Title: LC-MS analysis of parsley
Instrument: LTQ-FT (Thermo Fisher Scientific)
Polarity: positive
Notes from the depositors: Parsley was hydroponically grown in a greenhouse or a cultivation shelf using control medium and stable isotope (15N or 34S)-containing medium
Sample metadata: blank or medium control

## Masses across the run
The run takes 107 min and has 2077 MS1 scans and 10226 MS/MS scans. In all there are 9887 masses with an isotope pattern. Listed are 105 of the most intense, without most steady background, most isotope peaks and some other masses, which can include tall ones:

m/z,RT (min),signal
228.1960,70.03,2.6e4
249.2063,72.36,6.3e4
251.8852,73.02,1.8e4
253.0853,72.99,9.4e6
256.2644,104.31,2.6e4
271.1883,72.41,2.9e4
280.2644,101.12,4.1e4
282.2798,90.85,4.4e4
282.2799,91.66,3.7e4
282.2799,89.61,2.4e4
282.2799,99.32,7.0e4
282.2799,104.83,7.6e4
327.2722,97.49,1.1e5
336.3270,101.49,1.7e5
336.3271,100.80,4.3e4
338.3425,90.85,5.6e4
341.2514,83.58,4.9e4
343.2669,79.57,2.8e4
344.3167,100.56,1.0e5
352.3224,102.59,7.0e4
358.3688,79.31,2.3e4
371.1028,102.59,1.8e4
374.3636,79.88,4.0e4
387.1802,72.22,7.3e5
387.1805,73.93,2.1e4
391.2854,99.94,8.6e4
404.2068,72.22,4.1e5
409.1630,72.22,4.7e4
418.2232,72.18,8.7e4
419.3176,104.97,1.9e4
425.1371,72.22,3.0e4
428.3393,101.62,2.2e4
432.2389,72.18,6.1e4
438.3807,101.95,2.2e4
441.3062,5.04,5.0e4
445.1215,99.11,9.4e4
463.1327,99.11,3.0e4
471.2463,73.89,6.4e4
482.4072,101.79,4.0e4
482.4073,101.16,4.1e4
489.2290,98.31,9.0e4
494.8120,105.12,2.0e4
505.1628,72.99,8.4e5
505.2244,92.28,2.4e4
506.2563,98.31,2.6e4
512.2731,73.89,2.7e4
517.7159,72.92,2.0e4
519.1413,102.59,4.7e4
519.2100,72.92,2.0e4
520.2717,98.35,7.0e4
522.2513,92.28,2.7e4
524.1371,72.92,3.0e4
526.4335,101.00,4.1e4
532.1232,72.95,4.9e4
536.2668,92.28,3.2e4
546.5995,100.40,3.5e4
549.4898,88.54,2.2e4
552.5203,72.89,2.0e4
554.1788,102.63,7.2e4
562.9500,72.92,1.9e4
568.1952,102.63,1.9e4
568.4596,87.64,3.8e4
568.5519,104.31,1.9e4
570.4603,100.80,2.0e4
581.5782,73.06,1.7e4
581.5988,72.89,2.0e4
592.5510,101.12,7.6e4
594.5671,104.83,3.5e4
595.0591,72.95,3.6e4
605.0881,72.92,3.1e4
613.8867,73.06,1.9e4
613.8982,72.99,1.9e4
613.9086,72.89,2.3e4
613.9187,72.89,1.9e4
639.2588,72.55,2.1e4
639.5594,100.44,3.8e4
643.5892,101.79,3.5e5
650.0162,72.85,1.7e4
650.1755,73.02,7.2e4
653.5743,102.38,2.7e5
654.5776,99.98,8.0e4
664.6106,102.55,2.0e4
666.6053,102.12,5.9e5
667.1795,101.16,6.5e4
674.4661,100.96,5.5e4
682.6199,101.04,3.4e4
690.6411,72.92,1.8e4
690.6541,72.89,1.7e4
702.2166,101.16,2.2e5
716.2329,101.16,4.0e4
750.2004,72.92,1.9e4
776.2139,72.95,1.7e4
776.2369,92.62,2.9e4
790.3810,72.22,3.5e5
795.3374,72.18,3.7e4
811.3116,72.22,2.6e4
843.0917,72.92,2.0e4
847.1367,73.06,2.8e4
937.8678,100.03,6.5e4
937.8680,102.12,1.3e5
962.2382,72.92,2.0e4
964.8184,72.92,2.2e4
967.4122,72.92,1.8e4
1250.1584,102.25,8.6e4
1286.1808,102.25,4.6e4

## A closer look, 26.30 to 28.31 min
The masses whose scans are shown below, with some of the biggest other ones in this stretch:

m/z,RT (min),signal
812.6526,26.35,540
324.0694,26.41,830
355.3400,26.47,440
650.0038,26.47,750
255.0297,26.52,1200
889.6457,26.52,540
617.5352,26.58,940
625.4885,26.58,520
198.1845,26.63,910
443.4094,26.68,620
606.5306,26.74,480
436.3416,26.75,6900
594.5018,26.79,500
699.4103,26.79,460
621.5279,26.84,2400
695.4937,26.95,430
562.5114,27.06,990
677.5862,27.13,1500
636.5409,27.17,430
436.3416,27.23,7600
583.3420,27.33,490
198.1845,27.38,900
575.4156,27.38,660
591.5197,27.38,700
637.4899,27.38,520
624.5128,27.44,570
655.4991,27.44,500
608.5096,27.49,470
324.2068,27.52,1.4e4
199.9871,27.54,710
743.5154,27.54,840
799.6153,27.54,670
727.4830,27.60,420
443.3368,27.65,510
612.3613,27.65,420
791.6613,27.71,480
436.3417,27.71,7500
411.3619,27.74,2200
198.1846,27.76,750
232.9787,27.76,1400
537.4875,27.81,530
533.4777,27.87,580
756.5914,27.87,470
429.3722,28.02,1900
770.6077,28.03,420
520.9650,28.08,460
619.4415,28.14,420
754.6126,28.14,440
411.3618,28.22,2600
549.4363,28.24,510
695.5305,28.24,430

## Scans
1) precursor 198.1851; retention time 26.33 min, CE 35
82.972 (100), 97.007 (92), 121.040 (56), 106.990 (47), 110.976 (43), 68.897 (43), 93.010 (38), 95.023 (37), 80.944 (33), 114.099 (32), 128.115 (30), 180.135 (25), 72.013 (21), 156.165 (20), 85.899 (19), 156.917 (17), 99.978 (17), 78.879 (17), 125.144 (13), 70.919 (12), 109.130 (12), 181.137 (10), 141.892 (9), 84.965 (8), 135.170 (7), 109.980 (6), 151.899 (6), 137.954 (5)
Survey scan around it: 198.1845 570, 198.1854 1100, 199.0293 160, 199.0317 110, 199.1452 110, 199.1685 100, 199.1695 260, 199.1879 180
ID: Best ion formula, uncertain: C12H24NO+. Much of the strong signal is not assigned to this ion.

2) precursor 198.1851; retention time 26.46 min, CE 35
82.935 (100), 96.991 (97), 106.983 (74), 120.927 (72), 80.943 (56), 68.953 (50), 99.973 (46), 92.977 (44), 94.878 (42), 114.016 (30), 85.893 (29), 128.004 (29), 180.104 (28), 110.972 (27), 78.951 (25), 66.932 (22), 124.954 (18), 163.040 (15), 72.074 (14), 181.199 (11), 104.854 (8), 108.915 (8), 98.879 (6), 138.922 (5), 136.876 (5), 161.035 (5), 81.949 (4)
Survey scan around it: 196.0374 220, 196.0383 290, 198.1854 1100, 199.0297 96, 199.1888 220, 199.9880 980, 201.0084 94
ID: Best ion formula, uncertain: C12H24NO+. Much of the strong signal is not assigned to this ion.

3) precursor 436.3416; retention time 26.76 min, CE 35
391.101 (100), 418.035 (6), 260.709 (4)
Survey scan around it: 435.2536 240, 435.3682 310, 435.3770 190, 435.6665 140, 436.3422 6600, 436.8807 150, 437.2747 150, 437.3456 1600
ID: Best ion formula, uncertain: C26H46NO4+. Much of the strong signal is not assigned to this ion.

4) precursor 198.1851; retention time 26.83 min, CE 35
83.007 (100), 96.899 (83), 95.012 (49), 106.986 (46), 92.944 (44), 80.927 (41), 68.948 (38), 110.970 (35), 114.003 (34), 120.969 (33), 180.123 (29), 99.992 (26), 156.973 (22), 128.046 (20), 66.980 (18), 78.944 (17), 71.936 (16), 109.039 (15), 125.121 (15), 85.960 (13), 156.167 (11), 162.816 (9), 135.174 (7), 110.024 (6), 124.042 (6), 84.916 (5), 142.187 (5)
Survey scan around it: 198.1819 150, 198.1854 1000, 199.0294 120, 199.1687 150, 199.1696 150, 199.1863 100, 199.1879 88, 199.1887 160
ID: Best ion formula, uncertain: C12H24NO+. Much of the strong signal is not assigned to this ion.

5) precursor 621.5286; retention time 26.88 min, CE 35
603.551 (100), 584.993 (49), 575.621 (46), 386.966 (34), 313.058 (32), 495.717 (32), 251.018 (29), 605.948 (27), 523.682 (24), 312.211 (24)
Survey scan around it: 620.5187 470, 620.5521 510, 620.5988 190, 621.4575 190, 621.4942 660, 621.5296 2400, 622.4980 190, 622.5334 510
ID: Reads as inorganic or metal-containing ion. Confidence 0.65.

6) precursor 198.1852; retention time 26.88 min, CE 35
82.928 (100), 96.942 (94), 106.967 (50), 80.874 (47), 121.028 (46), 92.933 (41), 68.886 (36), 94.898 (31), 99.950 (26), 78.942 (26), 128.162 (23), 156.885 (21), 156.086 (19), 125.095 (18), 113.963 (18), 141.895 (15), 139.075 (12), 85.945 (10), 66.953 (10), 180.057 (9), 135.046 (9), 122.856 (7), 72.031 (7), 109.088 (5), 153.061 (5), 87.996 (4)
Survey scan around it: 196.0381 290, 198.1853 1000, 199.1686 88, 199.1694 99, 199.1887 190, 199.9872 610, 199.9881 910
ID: Best ion formula, uncertain: C12H24NO+. Much of the strong signal is not assigned to this ion.

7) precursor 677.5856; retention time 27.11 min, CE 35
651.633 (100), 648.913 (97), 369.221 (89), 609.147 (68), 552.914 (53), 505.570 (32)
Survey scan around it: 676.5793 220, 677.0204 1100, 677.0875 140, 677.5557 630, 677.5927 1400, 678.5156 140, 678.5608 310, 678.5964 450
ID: Reads as inorganic or metal-containing ion. Confidence 0.65.

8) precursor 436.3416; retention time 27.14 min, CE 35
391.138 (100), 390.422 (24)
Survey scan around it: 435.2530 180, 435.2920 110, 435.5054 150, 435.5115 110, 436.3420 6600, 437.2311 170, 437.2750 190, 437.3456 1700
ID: Best ion formula, uncertain: C26H46NO4+. Much of the strong signal is not assigned to this ion.

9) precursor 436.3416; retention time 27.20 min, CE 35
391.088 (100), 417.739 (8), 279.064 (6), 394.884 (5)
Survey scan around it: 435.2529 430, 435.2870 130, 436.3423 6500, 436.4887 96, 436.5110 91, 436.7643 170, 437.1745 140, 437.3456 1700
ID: Best ion formula, uncertain: C26H46NO4+. Much of the strong signal is not assigned to this ion.

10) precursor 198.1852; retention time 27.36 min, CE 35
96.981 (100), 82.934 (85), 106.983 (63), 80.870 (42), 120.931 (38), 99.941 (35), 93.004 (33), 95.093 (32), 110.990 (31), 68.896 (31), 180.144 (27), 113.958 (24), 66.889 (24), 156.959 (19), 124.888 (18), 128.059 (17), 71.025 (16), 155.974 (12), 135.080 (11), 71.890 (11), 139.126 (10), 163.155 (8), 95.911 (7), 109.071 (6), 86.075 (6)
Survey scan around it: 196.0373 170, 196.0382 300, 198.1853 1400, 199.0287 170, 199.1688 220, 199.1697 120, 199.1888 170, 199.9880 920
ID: Best ion formula, uncertain: C12H24NO+. Much of the strong signal is not assigned to this ion.

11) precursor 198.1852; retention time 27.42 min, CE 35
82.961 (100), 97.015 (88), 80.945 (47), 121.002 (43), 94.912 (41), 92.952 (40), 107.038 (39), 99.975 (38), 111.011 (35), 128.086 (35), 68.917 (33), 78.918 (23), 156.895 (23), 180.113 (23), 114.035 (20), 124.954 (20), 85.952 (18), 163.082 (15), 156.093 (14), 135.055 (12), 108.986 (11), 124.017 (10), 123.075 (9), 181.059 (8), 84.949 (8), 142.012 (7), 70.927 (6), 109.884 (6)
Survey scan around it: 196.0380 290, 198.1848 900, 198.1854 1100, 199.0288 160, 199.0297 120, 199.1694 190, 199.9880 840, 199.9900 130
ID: Best ion formula, uncertain: C12H24NO+. Much of the strong signal is not assigned to this ion.

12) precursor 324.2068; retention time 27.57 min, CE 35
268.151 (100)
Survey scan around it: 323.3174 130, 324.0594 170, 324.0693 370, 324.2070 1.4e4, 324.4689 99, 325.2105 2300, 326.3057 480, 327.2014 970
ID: Best ion formula, uncertain: C20H26N3O+. A better scan would help confirm this. Much of the strong signal is not assigned to this ion.

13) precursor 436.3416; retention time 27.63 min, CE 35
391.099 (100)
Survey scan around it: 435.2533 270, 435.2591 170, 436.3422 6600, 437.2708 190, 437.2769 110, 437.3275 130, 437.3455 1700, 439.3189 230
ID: Best ion formula, uncertain: C26H46NO4+. Much of the strong signal is not assigned to this ion.

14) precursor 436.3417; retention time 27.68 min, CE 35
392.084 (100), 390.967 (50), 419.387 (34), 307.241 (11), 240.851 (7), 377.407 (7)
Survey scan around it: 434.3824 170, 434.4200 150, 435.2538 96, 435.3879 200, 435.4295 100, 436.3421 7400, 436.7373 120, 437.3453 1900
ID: Best ion formula, uncertain: C26H46NO4+. Much of the strong signal is not assigned to this ion.

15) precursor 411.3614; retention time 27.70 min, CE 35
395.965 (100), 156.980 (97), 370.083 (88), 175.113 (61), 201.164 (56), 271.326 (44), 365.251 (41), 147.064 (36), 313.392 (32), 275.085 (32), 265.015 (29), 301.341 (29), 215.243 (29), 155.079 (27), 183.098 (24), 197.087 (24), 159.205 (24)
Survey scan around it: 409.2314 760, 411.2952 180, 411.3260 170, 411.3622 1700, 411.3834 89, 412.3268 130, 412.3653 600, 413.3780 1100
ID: Best ion formula, uncertain: C29H47O+. A better scan would help confirm this. Much of the strong signal is not assigned to this ion.

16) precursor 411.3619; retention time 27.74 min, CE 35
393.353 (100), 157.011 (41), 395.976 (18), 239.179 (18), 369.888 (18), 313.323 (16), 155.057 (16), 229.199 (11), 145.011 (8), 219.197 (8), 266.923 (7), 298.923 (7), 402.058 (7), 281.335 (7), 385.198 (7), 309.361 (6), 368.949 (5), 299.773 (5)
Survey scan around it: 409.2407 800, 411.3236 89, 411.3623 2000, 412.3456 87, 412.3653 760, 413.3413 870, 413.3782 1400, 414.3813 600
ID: Best ion formula, uncertain: C29H47O+. Much of the strong signal is not assigned to this ion.

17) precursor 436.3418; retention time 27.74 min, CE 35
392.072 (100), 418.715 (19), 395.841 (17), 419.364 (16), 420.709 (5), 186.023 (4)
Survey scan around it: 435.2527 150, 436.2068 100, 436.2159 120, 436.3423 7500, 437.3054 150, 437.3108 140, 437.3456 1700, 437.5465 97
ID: Best ion formula, uncertain: C26H46NO4+. Much of the strong signal is not assigned to this ion.

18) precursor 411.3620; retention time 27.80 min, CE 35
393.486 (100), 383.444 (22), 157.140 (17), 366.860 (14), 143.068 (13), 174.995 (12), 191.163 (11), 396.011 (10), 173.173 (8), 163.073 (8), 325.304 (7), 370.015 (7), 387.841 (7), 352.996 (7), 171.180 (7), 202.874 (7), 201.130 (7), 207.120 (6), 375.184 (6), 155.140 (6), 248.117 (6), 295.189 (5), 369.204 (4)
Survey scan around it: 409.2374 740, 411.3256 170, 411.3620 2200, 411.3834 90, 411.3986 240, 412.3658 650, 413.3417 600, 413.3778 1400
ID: Best ion formula, uncertain: C29H47O+. A better scan would help confirm this. Much of the strong signal is not assigned to this ion.

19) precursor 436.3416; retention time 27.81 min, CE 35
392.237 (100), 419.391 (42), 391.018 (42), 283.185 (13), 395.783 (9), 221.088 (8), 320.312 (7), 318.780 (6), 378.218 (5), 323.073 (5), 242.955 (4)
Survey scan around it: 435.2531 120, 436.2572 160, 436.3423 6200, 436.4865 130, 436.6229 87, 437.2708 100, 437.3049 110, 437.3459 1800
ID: Best ion formula, uncertain: C26H46NO4+. Much of the strong signal is not assigned to this ion.

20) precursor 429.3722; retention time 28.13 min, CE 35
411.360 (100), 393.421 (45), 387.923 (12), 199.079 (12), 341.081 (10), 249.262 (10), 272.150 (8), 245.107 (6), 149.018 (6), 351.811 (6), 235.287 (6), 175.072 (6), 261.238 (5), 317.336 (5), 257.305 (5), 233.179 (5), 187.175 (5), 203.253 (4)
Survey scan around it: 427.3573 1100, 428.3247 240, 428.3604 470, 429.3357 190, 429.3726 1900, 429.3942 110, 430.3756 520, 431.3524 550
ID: Best ion formula, uncertain: C29H49O2+.

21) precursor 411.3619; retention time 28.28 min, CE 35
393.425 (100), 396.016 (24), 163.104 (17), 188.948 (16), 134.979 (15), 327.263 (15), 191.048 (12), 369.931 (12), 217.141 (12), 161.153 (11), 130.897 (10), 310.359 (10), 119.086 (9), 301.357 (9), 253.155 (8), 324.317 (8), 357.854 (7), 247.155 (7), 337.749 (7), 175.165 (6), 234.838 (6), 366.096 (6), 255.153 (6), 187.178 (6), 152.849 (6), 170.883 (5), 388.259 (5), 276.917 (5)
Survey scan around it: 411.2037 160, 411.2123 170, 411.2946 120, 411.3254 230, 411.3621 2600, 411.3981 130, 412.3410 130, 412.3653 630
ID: Not annotated.

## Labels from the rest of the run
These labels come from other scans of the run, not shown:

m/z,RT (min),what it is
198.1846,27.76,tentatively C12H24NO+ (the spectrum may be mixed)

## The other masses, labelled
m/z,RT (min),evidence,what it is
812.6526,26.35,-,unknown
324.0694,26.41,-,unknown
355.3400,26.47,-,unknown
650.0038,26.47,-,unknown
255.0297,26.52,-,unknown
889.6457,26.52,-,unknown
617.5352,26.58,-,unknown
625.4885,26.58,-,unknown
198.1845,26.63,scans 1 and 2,tentatively C12H24NO+ (the spectrum may be mixed)
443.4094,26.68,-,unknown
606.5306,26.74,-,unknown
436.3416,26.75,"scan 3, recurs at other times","tentatively C26H46NO4+ (the spectrum may be mixed) (perhaps background, or a peak's tail)"
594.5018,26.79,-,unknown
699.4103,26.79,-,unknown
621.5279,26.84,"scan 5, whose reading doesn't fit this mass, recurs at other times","unknown (perhaps background, or a peak's tail)"
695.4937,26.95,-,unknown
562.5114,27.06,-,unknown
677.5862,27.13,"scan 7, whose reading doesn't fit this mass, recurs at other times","unknown (perhaps background, or a peak's tail)"
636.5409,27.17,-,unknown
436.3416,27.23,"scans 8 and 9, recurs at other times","tentatively C26H46NO4+ (the spectrum may be mixed) (perhaps background, or a peak's tail)"
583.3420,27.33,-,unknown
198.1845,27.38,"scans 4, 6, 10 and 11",tentatively C12H24NO+ (the spectrum may be mixed)
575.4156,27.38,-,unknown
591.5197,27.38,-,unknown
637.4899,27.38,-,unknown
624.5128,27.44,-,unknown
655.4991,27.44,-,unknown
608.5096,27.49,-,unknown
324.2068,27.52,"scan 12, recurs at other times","tentatively C20H26N3O+ (the spectrum may be mixed) (perhaps background, or a peak's tail)"
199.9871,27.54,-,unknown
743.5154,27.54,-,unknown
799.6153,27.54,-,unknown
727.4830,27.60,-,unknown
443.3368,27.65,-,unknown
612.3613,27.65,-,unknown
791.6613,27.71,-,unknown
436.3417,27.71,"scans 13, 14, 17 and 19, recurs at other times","tentatively C26H46NO4+ (the spectrum may be mixed) (perhaps background, or a peak's tail)"
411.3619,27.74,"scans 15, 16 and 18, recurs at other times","tentatively C29H47O+ (the spectrum may be mixed) (perhaps background, or a peak's tail)"
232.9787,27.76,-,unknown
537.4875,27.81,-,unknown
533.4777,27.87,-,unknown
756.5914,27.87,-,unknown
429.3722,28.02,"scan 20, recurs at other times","tentatively C29H49O2+ (perhaps background, or a peak's tail)"
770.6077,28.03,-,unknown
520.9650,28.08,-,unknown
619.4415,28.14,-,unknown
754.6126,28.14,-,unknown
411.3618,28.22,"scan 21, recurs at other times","unknown (perhaps background, or a peak's tail)"
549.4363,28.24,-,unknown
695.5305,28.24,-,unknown